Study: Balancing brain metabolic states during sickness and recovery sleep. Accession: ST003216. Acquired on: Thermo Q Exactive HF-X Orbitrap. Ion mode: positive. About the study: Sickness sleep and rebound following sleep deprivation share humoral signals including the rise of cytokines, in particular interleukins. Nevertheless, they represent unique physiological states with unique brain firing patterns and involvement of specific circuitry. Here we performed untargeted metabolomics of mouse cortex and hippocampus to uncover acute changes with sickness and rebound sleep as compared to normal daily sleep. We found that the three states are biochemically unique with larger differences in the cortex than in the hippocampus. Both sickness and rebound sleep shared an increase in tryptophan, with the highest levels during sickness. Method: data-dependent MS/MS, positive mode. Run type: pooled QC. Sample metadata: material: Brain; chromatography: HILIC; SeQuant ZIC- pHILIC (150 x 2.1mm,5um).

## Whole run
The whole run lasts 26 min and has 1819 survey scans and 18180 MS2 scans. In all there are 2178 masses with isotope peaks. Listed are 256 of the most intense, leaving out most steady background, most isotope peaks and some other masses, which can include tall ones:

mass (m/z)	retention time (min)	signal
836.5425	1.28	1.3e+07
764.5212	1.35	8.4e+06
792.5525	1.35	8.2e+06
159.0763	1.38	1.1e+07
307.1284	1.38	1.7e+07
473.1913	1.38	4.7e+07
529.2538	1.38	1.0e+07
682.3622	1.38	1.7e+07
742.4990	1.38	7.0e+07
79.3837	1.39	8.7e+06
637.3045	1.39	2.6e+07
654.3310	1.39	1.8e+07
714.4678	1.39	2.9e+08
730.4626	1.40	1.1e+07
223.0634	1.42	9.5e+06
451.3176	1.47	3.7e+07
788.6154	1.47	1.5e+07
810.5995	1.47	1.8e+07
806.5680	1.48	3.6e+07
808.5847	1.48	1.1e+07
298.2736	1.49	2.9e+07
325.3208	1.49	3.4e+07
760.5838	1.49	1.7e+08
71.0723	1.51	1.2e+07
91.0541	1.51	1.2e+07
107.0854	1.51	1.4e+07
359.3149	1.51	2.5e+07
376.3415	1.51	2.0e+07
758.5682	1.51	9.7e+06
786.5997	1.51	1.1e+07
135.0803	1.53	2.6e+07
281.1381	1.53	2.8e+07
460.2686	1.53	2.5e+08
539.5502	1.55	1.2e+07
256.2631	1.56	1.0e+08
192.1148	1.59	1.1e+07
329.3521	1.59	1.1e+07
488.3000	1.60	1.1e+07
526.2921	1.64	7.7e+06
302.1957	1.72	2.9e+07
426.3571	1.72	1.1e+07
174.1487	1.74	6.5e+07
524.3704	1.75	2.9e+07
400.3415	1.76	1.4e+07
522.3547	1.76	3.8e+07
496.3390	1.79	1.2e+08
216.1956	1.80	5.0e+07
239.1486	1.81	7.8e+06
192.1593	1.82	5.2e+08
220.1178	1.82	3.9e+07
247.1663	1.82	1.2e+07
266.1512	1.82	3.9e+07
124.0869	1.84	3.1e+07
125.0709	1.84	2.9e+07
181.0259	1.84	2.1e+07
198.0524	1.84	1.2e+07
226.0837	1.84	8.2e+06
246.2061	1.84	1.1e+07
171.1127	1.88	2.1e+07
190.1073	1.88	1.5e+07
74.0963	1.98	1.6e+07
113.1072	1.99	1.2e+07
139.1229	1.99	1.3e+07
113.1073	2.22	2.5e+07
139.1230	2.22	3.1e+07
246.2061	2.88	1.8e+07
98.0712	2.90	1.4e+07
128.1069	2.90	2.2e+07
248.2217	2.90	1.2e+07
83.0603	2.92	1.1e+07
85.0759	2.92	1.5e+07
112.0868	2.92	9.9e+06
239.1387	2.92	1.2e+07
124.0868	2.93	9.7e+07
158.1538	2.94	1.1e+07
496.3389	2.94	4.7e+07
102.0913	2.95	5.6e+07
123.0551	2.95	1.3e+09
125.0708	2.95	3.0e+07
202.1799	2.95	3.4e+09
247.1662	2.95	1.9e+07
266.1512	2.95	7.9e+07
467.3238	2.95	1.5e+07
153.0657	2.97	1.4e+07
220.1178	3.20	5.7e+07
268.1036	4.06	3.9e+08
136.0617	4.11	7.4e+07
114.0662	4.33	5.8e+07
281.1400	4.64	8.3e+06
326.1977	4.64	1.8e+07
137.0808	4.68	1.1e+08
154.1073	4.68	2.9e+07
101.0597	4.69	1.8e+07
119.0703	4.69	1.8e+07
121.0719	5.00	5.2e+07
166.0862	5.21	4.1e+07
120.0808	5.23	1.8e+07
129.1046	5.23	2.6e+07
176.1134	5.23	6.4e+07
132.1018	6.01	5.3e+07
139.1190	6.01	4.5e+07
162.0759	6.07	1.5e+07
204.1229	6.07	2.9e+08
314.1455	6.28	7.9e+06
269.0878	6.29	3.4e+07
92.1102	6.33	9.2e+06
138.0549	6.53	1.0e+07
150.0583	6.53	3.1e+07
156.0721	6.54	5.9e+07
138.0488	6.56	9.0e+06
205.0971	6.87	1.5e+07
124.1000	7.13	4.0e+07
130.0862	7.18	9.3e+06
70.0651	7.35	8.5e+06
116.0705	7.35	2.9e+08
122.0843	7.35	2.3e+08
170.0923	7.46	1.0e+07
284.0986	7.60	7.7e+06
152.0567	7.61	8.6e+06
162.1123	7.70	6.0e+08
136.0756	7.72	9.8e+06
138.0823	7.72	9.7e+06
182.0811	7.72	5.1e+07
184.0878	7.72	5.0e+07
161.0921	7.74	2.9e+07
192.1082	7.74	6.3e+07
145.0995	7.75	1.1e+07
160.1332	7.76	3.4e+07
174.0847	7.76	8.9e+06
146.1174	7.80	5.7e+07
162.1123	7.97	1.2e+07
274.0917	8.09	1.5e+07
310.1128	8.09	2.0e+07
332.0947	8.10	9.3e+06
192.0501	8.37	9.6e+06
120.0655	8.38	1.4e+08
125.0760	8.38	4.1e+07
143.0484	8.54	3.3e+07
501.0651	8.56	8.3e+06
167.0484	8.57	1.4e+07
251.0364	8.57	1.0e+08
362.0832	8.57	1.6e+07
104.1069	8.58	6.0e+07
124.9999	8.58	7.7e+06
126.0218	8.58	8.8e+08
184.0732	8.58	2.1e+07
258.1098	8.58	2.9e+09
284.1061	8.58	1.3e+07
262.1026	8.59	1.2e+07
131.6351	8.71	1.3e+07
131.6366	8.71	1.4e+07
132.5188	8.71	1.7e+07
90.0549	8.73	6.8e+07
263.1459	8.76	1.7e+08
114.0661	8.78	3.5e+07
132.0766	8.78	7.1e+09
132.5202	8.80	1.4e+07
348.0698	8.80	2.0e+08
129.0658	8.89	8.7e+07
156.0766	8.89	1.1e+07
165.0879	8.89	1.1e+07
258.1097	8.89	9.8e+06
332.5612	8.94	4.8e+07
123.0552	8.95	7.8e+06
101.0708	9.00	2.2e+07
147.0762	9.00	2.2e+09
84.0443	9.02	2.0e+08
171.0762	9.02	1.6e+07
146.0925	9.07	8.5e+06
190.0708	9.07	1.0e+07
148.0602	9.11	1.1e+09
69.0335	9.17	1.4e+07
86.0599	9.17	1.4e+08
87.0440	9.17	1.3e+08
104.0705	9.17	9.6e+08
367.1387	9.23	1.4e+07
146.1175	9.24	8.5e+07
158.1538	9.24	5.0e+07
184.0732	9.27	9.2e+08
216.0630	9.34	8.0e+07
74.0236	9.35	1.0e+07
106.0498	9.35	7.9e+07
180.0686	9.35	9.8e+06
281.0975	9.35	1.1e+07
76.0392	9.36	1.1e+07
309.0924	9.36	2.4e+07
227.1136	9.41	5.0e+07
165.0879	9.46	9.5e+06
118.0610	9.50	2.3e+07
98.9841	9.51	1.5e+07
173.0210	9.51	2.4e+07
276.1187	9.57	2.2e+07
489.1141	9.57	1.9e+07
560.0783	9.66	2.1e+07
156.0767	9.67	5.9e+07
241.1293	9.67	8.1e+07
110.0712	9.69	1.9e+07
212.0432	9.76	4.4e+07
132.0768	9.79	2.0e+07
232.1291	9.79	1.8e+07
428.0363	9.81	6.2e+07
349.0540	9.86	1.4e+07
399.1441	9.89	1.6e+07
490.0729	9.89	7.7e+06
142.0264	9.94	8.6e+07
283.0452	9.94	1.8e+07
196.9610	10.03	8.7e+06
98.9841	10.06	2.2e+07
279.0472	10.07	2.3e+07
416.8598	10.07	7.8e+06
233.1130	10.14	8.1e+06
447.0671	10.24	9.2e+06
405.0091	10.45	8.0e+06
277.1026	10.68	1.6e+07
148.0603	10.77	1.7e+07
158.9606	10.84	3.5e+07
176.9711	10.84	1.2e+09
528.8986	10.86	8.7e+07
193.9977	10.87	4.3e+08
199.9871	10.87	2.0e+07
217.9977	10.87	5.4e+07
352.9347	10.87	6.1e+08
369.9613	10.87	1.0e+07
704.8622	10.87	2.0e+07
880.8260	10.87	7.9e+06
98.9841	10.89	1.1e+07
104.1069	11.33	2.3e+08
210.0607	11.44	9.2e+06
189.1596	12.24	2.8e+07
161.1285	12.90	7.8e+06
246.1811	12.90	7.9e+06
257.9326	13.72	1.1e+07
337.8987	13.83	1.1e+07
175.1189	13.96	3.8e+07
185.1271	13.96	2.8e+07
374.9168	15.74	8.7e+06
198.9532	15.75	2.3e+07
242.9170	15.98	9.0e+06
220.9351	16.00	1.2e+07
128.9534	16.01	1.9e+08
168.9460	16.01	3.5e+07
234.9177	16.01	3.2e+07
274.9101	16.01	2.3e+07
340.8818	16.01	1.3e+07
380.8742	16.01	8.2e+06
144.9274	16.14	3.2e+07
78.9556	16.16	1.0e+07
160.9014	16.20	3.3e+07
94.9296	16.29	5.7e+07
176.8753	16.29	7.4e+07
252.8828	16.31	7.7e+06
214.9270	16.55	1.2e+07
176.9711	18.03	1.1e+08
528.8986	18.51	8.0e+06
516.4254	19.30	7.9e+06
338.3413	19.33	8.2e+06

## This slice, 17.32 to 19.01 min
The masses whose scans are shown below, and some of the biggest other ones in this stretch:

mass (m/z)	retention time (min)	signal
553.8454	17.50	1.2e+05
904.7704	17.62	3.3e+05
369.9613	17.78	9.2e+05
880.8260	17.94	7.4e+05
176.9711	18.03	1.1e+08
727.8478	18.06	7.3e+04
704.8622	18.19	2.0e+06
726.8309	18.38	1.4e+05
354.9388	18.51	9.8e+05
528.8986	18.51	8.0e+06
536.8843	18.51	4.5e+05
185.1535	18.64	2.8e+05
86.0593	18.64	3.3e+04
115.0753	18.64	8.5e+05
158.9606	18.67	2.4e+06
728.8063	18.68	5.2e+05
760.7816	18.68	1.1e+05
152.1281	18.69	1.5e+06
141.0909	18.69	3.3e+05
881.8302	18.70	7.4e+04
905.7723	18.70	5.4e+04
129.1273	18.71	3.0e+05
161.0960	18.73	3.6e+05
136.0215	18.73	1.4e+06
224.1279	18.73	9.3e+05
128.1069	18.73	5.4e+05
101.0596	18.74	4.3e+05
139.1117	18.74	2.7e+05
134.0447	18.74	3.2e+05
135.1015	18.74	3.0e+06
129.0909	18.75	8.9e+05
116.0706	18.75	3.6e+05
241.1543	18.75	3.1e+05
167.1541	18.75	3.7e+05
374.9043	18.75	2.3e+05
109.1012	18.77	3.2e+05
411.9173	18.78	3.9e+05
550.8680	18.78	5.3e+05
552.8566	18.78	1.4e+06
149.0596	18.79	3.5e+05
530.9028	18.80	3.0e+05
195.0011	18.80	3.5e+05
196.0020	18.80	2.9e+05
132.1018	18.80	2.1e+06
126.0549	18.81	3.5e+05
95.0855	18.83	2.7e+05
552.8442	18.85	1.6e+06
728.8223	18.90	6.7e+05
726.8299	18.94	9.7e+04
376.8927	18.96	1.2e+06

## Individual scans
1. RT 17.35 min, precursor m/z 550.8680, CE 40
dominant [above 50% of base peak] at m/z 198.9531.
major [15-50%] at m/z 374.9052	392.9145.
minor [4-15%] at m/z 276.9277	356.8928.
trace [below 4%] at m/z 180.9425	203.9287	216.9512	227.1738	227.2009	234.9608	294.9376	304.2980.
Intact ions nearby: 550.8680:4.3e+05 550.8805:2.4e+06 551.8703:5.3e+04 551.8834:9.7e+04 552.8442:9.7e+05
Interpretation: Likely inorganic or metal-containing ion. The spectrum may be mixed.

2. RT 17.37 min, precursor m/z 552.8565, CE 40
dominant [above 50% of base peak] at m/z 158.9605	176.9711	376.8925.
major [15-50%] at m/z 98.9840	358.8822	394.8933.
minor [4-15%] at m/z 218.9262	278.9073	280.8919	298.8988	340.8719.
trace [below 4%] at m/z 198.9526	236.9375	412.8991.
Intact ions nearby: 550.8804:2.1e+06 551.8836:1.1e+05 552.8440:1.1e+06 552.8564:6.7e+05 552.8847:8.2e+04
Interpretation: Likely inorganic or metal-containing ion. The spectrum may be mixed.

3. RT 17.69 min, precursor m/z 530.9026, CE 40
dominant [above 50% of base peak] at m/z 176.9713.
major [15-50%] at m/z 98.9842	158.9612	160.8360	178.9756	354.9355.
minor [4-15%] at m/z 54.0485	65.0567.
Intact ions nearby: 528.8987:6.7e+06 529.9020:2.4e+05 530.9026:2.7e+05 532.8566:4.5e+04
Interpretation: Likely inorganic or metal-containing ion.

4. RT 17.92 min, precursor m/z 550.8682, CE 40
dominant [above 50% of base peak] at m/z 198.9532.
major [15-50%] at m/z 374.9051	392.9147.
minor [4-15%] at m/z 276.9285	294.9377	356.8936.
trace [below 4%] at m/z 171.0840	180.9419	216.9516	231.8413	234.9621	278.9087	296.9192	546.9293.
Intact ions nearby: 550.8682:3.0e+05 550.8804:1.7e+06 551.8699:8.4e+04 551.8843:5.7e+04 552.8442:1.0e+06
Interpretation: Likely inorganic or metal-containing ion. The spectrum may be mixed.

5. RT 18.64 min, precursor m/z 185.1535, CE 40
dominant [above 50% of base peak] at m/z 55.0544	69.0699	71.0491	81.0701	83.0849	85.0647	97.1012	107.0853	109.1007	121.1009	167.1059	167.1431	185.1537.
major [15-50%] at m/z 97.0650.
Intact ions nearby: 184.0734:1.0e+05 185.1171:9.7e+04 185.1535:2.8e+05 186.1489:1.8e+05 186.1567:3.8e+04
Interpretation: Composition C11H21O2+; not identified further.
Fragment ions:
- 55.0544 C4H7+ loss of C7H14O2
- 69.0699 C5H9+ loss of C6H12O2
- 71.0491 C4H7O+ loss of C7H14O
- 81.0701 C6H9+ loss of C5H12O2
- 83.0849 C6H11+ loss of C5H10O2
- 85.0647 C5H9O+ loss of C6H12O
- 97.0650 C6H9O+ loss of C5H12O
- 97.1012 C7H13+ loss of C4H8O2
- 107.0853 C8H11+
- 109.1007 C8H13+ loss of C3H8O2
- 121.1009 C9H13+
- 167.1431 C11H19O+ loss of H2O
- 185.1537 precursor

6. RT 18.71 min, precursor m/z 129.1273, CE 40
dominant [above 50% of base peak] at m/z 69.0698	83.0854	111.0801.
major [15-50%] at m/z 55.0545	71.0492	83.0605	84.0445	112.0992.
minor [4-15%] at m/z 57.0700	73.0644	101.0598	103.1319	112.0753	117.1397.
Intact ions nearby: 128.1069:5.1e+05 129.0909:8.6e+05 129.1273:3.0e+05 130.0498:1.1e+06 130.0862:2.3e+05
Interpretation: C8H17O+; most likely C8H16O as [M+H]+. No structure assigned.
Fragment ions:
- 55.0545 C4H7+ loss of C4H10O
- 57.0700 C4H9+ loss of C4H8O
- 69.0698 C5H9+ loss of C3H8O
- 71.0492 C4H7O+ loss of C4H10
- 73.0644 C4H9O+ loss of C4H8
- 83.0854 C6H11+ loss of C2H6O

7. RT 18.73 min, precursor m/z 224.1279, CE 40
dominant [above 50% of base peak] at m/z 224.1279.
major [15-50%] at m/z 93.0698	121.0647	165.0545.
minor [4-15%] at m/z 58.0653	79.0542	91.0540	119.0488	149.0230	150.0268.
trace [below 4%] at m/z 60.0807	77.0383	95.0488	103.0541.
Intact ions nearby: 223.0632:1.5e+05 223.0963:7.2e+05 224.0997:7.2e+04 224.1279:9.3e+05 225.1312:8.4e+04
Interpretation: Composition C12H18NO3+; not identified further.
Fragment ions:
- 58.0653 C3H8N+ loss of C9H10O3
- 60.0807 C3H10N+ loss of C9H8O3
- 77.0383 C6H5+ loss of C6H13NO3
- 79.0542 C6H7+ loss of C6H11NO3
- 91.0540 C7H7+ loss of C5H11NO3
- 93.0698 C7H9+ loss of C5H9NO3
- 95.0488 C6H7O+ loss of C6H11NO2
- 103.0541 C8H7+ loss of C4H11NO3
- 119.0488 C8H7O+ loss of C4H11NO2
- 121.0647 C8H9O+ loss of C4H9NO2
- 165.0545 C9H9O3+ loss of C3H9N
- 224.1279 precursor
Chance of each structure for C12H18NO3 [M]+:
- tyrosine betaine, C[N+](C)(C)C(Cc1ccc(O)cc1)C(=O)O (0.10)
- C[N+](C)(C)CC(OC(=O)O)c1ccccc1 (in silico) (0.05)
- something else (0.85)

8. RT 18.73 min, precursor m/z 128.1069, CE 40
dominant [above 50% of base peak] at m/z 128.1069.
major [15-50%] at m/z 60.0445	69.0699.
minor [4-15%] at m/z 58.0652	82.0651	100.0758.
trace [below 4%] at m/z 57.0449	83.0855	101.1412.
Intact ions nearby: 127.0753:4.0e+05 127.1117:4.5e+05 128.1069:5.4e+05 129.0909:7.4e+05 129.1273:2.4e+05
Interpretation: Composition C7H14NO+; not identified further.
Fragment ions:
- 58.0652 C3H8N+ loss of C4H6O
- 60.0445 C2H6NO+ loss of C5H8
- 69.0699 C5H9+ loss of C2H5NO
- 82.0651 C5H8N+ loss of C2H6O
- 83.0855 C6H11+ loss of CH3NO
- 100.0758 C5H10NO+ loss of C2H4
- 128.1069 precursor

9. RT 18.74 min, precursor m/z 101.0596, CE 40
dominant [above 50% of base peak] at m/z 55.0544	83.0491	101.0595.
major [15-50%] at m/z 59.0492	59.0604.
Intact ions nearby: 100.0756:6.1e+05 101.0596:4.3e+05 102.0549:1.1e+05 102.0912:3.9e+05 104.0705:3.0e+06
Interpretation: C5H9O2+; most likely C5H8O2 as [M+H]+. No structure assigned. Class: Lactones.
Fragment ions:
- 55.0544 C4H7+ loss of CH2O2
- 59.0492 C3H7O+ loss of C2H2O
- 83.0491 C5H7O+ loss of H2O
- 101.0595 precursor
Chance of each structure for C5H8O2 [M+H]+:
- Gamma-Valerolactone, CC1CCC(=O)O1 (0.27)
- 4-ethyloxetan-2-one, CCC1CC(=O)O1 (0.04)
- 5-valerolactone, O=C1CCCCO1 (0.04)
- pent-2-enoic acid, CCC=CC(=O)O (0.04)
- something else (0.61)

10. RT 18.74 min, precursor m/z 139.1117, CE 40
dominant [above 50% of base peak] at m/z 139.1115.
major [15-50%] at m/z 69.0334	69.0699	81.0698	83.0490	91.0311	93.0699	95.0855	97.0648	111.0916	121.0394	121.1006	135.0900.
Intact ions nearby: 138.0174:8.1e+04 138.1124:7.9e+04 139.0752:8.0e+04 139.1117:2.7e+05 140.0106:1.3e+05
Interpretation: Composition C9H15O+; not identified further.
Fragment ions:
- 69.0334 C4H5O+ loss of C5H10
- 69.0699 C5H9+ loss of C4H6O
- 81.0698 C6H9+ loss of C3H6O
- 83.0490 C5H7O+ loss of C4H8
- 93.0699 C7H9+ loss of C2H6O
- 95.0855 C7H11+ loss of C2H4O
- 97.0648 C6H9O+ loss of C3H6
- 121.1006 C9H13+ loss of H2O
- 139.1115 precursor
Chance of each structure for C9H14O [M+H]+:
- Isophorone, CC1=CC(=O)CC(C)(C)C1 (0.19)
- something else (0.81)

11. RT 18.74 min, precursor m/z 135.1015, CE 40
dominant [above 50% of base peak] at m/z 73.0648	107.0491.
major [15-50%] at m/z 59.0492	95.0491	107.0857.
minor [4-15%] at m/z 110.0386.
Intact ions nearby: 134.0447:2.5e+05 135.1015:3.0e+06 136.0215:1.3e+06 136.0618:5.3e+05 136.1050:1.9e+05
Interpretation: C6H15O3+; most likely C6H14O3 as [M+H]+. No structure assigned. Class: Organooxygen compounds.
Fragment ions:
- 59.0492 C3H7O+ loss of C3H8O2
- 73.0648 C4H9O+ loss of C2H6O2

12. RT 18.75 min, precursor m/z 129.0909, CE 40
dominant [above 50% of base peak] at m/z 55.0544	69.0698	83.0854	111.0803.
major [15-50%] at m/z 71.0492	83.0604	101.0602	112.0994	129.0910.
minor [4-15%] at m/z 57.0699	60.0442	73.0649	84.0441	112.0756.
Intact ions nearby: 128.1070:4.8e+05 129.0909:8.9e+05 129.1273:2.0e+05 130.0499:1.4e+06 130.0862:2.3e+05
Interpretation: C7H13O2+; most likely C7H12O2 as [M+H]+. No structure assigned. Class: Lactones.
Fragment ions:
- 55.0544 C4H7+ loss of C3H6O2
- 57.0699 C4H9+ loss of C3H4O2
- 69.0698 C5H9+ loss of C2H4O2
- 71.0492 C4H7O+ loss of C3H6O
- 73.0649 C4H9O+ loss of C3H4O
- 83.0854 C6H11+ loss of CH2O2
- 101.0602 C5H9O2+ loss of C2H4
- 111.0803 C7H11O+ loss of H2O
- 129.0910 precursor

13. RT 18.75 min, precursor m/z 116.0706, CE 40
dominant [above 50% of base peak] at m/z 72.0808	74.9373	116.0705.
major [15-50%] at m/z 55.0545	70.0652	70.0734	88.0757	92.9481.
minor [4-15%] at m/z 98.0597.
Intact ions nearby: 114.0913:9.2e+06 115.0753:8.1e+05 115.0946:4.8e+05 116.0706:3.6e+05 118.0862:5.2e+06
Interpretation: Composition C5H10NO2+; not identified further.
Fragment ions:
- 55.0545 C4H7+ loss of CH3NO2
- 70.0652 C4H8N+ loss of CH2O2
- 72.0808 C4H10N+ loss of CO2
- 88.0757 C4H10NO+ loss of CO
- 98.0597 C5H8NO+ loss of H2O
- 116.0705 precursor

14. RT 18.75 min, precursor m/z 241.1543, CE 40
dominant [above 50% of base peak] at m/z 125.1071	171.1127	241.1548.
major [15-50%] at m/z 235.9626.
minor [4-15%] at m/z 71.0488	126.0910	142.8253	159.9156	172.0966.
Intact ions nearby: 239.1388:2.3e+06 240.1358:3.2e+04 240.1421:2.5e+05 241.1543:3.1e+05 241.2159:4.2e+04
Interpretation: Composition C12H21N2O3+; not identified further. Class: Carboxylic acids and derivatives.
Fragment ions:
- 71.0488 C4H7O+ loss of C8H14N2O2
- 125.1071 C7H13N2+ loss of C5H8O3
- 126.0910 C7H12NO+ loss of C5H9NO2
- 171.1127 C8H15N2O2+ loss of C4H6O
- 172.0966 C8H14NO3+ loss of C4H7N
- 241.1548 precursor

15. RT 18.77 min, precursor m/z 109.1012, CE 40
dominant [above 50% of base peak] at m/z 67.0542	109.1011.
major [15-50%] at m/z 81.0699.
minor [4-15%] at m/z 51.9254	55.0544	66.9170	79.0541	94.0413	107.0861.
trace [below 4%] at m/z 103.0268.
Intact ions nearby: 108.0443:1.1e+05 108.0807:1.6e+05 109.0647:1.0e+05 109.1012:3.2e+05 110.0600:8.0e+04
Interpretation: Composition C8H13+; not identified further.
Fragment ions:
- 55.0544 C4H7+ loss of C4H6
- 67.0542 C5H7+ loss of C3H6
- 79.0541 C6H7+ loss of C2H6
- 81.0699 C6H9+ loss of C2H4
- 109.1011 precursor

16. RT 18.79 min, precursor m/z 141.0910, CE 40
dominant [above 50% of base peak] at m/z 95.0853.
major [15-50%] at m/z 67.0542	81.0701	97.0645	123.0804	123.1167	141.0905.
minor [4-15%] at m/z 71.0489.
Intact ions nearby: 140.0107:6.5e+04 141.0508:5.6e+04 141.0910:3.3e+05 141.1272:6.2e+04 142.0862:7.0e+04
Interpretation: Composition C8H13O2+; not identified further.
Fragment ions:
- 67.0542 C5H7+ loss of C3H6O2
- 71.0489 C4H7O+ loss of C4H6O
- 81.0701 C6H9+ loss of C2H4O2
- 95.0853 C7H11+ loss of CH2O2
- 97.0645 C6H9O+ loss of C2H4O
- 123.0804 C8H11O+ loss of H2O
- 141.0905 precursor

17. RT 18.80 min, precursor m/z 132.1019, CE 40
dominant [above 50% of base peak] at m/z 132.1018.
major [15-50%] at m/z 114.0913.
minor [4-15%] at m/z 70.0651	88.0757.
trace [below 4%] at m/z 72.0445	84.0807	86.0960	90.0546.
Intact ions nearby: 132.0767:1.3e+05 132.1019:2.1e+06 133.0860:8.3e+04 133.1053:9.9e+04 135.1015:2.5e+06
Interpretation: C6H13NO2, [M+H]+: 4-(2-Hydroxyethyl)morpholine or an isomer (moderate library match). OCCN1CCOCC1.
Fragment ions:
- 70.0651 C4H8N+ loss of C2H6O2
- 84.0807 C5H10N+ loss of CH4O2
- 86.0960 C5H12N+ loss of CH2O2
- 88.0757 C4H10NO+ loss of C2H4O
- 114.0913 C6H12NO+ loss of H2O
- 132.1018 precursor

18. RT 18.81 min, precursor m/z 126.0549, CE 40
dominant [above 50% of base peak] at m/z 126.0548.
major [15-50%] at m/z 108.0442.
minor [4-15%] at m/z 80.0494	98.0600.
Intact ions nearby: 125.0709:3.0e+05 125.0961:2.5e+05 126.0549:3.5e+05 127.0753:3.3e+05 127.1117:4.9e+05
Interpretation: C6H8NO2+; most likely C6H7NO2 as [M+H]+. No structure assigned.
Fragment ions:
- 80.0494 C5H6N+ loss of CH2O2
- 98.0600 C5H8NO+ loss of CO
- 108.0442 C6H6NO+ loss of H2O
- 126.0548 precursor
Chance of each structure for C6H7NO2 [M+H]+:
- 4-Aminocatechol, Nc1ccc(O)c(O)c1 (0.09)
- 3-aminobenzene-1,2-diol, Nc1cccc(O)c1O (0.03)
- something else (0.88)

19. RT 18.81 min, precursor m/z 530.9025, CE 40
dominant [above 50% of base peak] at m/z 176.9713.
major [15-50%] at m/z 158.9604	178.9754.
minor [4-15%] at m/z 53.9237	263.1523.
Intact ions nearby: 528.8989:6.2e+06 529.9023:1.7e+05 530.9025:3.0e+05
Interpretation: Likely inorganic or metal-containing ion.

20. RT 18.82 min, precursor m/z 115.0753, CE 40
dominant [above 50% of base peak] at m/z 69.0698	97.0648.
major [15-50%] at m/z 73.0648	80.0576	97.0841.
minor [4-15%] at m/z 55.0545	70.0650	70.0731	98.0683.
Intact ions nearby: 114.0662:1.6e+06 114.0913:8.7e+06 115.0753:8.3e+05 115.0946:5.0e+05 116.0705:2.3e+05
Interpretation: C6H11O2+; most likely C6H10O2 as [M+H]+. No structure assigned. Class: Lactones.
Fragment ions:
- 55.0545 C4H7+ loss of C2H4O2
- 69.0698 C5H9+ loss of CH2O2
- 73.0648 C4H9O+ loss of C2H2O
- 97.0648 C6H9O+ loss of H2O
Chance of each structure for C6H10O2 [M+H]+:
- Caprolactone, O=C1CCCCCO1 (0.26)
- Hexane-2,5-dione, CC(=O)CCC(C)=O (0.04)
- Gamma-Caprolactone, CCC1CCC(=O)O1 (0.04)
- 3,4-hexanedione, CCC(=O)C(=O)CC (0.04)
- something else (0.62)

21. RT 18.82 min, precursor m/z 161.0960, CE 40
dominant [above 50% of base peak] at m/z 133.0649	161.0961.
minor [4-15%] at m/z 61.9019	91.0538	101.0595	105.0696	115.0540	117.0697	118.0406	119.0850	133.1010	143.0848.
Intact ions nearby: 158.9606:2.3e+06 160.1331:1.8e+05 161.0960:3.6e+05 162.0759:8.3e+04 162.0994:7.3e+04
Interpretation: Composition C11H13O+; not identified further.
Fragment ions:
- 91.0538 C7H7+ loss of C4H6O
- 105.0696 C8H9+ loss of C3H4O
- 115.0540 C9H7+ loss of C2H6O
- 117.0697 C9H9+ loss of C2H4O
- 119.0850 C9H11+ loss of C2H2O
- 133.0649 C9H9O+ loss of C2H4
- 133.1010 C10H13+ loss of CO
- 143.0848 C11H11+ loss of H2O
- 161.0961 precursor

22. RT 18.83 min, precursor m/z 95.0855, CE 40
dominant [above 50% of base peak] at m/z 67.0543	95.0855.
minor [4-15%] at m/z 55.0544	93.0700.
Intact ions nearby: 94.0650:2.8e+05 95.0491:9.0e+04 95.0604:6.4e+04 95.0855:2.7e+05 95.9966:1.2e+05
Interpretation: Composition C7H11+; not identified further.
Fragment ions:
- 55.0544 C4H7+ loss of C3H4
- 67.0543 C5H7+ loss of C2H4
- 95.0855 precursor

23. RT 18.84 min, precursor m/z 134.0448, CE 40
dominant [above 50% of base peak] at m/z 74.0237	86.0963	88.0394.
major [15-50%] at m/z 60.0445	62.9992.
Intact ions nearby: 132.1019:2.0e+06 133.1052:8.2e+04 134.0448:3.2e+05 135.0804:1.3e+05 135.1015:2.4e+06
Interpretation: C4H7NO4, seen as [M+H]+; assigned to Aspartic acid, NC(CC(=O)O)C(=O)O. Class: Carboxylic acids and derivatives.
Fragment ions:
- 60.0445 C2H6NO+ loss of C2H2O3
- 74.0237 C2H4NO2+ loss of C2H4O2
- 88.0394 C3H6NO2+ loss of CH2O2
Chance of each structure for C4H7NO4 [M+H]+:
- Aspartic acid, NC(CC(=O)O)C(=O)O (0.95)
- something else (0.05)

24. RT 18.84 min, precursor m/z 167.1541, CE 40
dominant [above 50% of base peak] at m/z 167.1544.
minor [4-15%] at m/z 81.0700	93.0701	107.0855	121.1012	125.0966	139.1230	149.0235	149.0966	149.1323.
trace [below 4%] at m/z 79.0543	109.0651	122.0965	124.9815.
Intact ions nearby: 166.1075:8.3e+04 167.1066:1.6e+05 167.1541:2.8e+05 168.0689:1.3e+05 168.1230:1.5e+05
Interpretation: Composition C10H19N2+; not identified further.
Fragment ions:
- 79.0543 C6H7+ loss of C4H12N2
- 81.0700 C6H9+ loss of C4H10N2
- 93.0701 C7H9+ loss of C3H10N2
- 107.0855 C8H11+ loss of C2H8N2
- 121.1012 C9H13+ loss of CH6N2
- 122.0965 C8H12N+ loss of C2H7N
- 139.1230 C8H15N2+ loss of C2H4
- 167.1544 precursor

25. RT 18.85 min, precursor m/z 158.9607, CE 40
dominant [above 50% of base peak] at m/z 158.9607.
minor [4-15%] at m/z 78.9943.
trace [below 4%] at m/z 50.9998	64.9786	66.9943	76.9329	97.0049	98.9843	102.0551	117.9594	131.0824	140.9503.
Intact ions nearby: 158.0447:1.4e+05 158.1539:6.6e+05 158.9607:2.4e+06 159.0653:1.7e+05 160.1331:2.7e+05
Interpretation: Composition CH5O5P2+; not identified further. Another ion of the same compound would help confirm this.
Fragment ions:
- 140.9503 CH3O4P2+ loss of H2O
- 158.9607 precursor

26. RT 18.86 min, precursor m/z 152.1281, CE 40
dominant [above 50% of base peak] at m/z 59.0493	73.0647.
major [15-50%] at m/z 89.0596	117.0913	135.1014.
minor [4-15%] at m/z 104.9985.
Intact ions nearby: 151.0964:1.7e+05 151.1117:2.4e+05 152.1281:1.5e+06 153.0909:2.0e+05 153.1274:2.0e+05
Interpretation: C6H18NO3+; most likely C6H14O3 as [M+NH4]+. No structure assigned. Class: Organooxygen compounds.
Fragment ions:
- 59.0493 C3H7O+
- 73.0647 C4H9O+
- 89.0596 C4H9O2+
- 117.0913 C6H13O2+ loss of H2O + NH3
- 135.1014 C6H15O3+ loss of NH3

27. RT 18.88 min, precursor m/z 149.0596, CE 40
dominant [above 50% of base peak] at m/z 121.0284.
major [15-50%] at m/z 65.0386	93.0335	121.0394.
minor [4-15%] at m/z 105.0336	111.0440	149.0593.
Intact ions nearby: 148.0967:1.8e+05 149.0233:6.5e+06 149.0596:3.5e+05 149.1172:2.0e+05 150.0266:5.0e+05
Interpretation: Composition C9H9O2+; not identified further.
Fragment ions:
- 65.0386 C5H5+ loss of C4H4O2
- 93.0335 C6H5O+ loss of C3H4O
- 105.0336 C7H5O+ loss of C2H4O
- 111.0440 C6H7O2+ loss of C3H2
- 121.0284 C7H5O2+ loss of C2H4
- 149.0593 precursor
Chance of each structure for C9H10O3 [M+H-H2O]+:
- Ethyl salicylate, CCOC(=O)c1ccccc1O (0.20)
- 2-Ethoxybenzoic acid, CCOc1ccccc1C(=O)O (0.03)
- something else (0.77)

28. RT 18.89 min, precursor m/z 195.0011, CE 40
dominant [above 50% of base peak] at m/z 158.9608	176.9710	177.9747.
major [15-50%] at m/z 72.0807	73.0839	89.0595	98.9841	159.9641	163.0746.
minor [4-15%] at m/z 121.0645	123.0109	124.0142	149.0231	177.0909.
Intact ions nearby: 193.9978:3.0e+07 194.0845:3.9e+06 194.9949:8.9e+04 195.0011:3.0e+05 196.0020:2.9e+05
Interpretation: Composition CH10NO6P2+; not identified further. The selected precursor is its M+1 isotope peak. The spectrum may be mixed.

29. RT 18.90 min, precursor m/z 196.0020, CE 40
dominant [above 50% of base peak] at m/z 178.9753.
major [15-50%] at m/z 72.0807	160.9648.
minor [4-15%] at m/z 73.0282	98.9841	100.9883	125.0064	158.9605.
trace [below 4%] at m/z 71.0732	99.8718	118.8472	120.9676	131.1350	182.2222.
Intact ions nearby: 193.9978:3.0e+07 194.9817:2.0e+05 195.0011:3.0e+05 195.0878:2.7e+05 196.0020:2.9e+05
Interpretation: Likely inorganic or metal-containing ion.

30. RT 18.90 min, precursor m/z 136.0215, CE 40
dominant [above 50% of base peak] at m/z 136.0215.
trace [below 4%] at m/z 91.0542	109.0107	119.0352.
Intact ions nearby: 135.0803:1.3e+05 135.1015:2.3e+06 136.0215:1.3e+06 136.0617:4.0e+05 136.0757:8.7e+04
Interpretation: Composition C7H6NS+; not identified further.
Fragment ions:
- 109.0107 C6H5S+ loss of HCN
- 136.0215 precursor

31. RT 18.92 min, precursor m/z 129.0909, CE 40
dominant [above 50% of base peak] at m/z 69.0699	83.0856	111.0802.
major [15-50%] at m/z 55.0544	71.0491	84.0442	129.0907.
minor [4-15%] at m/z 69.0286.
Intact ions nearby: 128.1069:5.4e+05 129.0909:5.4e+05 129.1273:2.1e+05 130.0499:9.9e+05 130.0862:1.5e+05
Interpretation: C7H13O2+; most likely C7H12O2 as [M+H]+. No structure assigned.
Fragment ions:
- 55.0544 C4H7+ loss of C3H6O2
- 69.0699 C5H9+ loss of C2H4O2
- 71.0491 C4H7O+ loss of C3H6O
- 83.0856 C6H11+ loss of CH2O2
- 111.0802 C7H11O+ loss of H2O
- 129.0907 precursor

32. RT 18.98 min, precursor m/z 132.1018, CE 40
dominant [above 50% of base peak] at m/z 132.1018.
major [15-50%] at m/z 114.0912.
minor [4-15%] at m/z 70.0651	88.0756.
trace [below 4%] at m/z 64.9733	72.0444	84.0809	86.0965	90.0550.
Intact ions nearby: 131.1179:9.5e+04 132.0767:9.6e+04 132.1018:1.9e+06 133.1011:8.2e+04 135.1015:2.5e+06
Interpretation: C6H13NO2, [M+H]+: 4-(2-Hydroxyethyl)morpholine or an isomer (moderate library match). OCCN1CCOCC1.
Fragment ions:
- 70.0651 C4H8N+ loss of C2H6O2
- 84.0809 C5H10N+ loss of CH4O2
- 86.0965 C5H12N+ loss of CH2O2
- 88.0756 C4H10NO+ loss of C2H4O
- 114.0912 C6H12NO+ loss of H2O
- 132.1018 precursor

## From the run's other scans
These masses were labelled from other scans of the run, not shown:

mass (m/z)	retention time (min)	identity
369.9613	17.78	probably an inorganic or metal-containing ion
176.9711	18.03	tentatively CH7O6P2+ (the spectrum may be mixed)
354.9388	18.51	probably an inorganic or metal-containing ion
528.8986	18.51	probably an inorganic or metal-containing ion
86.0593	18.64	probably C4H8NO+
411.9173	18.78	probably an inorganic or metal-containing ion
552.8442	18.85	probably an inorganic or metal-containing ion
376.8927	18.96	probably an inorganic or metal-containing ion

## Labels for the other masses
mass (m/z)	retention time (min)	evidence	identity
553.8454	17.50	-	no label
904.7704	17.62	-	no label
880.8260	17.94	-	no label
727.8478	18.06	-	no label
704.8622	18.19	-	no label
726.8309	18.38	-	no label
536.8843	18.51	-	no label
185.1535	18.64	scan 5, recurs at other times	C11H21O2+ (perhaps background, or a peak's tail)
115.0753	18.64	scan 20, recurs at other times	probably C6H10O2 [M+H]+ (perhaps background, or a peak's tail)
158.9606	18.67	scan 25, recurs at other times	probably CH5O5P2+ (perhaps background, or a peak's tail)
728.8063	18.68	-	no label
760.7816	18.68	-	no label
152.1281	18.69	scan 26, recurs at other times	probably C6H14O3 [M+NH4]+ (perhaps background, or a peak's tail)
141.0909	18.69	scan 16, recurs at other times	C8H13O2+ (perhaps background, or a peak's tail)
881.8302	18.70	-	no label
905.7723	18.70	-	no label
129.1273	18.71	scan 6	probably C8H16O [M+H]+
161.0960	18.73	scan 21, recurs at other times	C11H13O+ (perhaps background, or a peak's tail)
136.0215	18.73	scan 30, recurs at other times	C7H6NS+ (perhaps background, or a peak's tail)
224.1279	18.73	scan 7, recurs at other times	C12H18NO3+ (perhaps background, or a peak's tail)
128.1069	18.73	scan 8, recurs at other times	C7H14NO+ (perhaps background, or a peak's tail)
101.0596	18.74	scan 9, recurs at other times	probably C5H8O2 [M+H]+ (perhaps background, or a peak's tail)
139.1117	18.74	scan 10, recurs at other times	C9H15O+ (perhaps background, or a peak's tail)
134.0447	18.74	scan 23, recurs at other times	Aspartic acid, C4H7NO4 [M+H]+ (perhaps background, or a peak's tail)
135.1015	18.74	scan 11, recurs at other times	probably C6H14O3 [M+H]+ (perhaps background, or a peak's tail)
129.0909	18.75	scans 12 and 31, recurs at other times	probably C7H12O2 [M+H]+ (perhaps background, or a peak's tail)
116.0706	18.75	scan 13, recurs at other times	C5H10NO2+ (perhaps background, or a peak's tail)
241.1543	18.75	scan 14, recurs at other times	C12H21N2O3+ (perhaps background, or a peak's tail)
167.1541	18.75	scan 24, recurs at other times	C10H19N2+ (perhaps background, or a peak's tail)
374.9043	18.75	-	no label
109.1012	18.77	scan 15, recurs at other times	C8H13+ (perhaps background, or a peak's tail)
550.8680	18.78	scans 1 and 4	probably an inorganic or metal-containing ion
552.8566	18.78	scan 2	probably an inorganic or metal-containing ion
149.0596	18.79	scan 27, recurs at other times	C9H9O2+ (perhaps background, or a peak's tail)
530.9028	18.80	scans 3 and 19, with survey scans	probably an isotope peak of 528.8986
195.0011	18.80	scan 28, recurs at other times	perhaps an isotope peak of CH10NO6P2+ (perhaps background, or a peak's tail)
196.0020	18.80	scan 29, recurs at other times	probably an inorganic or metal-containing ion (perhaps background, or a peak's tail)
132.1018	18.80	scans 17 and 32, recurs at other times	tentatively 4-(2-Hydroxyethyl)morpholine or an isomer, C6H13NO2 [M+H]+, usually a lab contaminant (perhaps background, or a peak's tail)
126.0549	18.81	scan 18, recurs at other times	probably C6H7NO2 [M+H]+ (perhaps background, or a peak's tail)
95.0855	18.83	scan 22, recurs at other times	C7H11+ (perhaps background, or a peak's tail)
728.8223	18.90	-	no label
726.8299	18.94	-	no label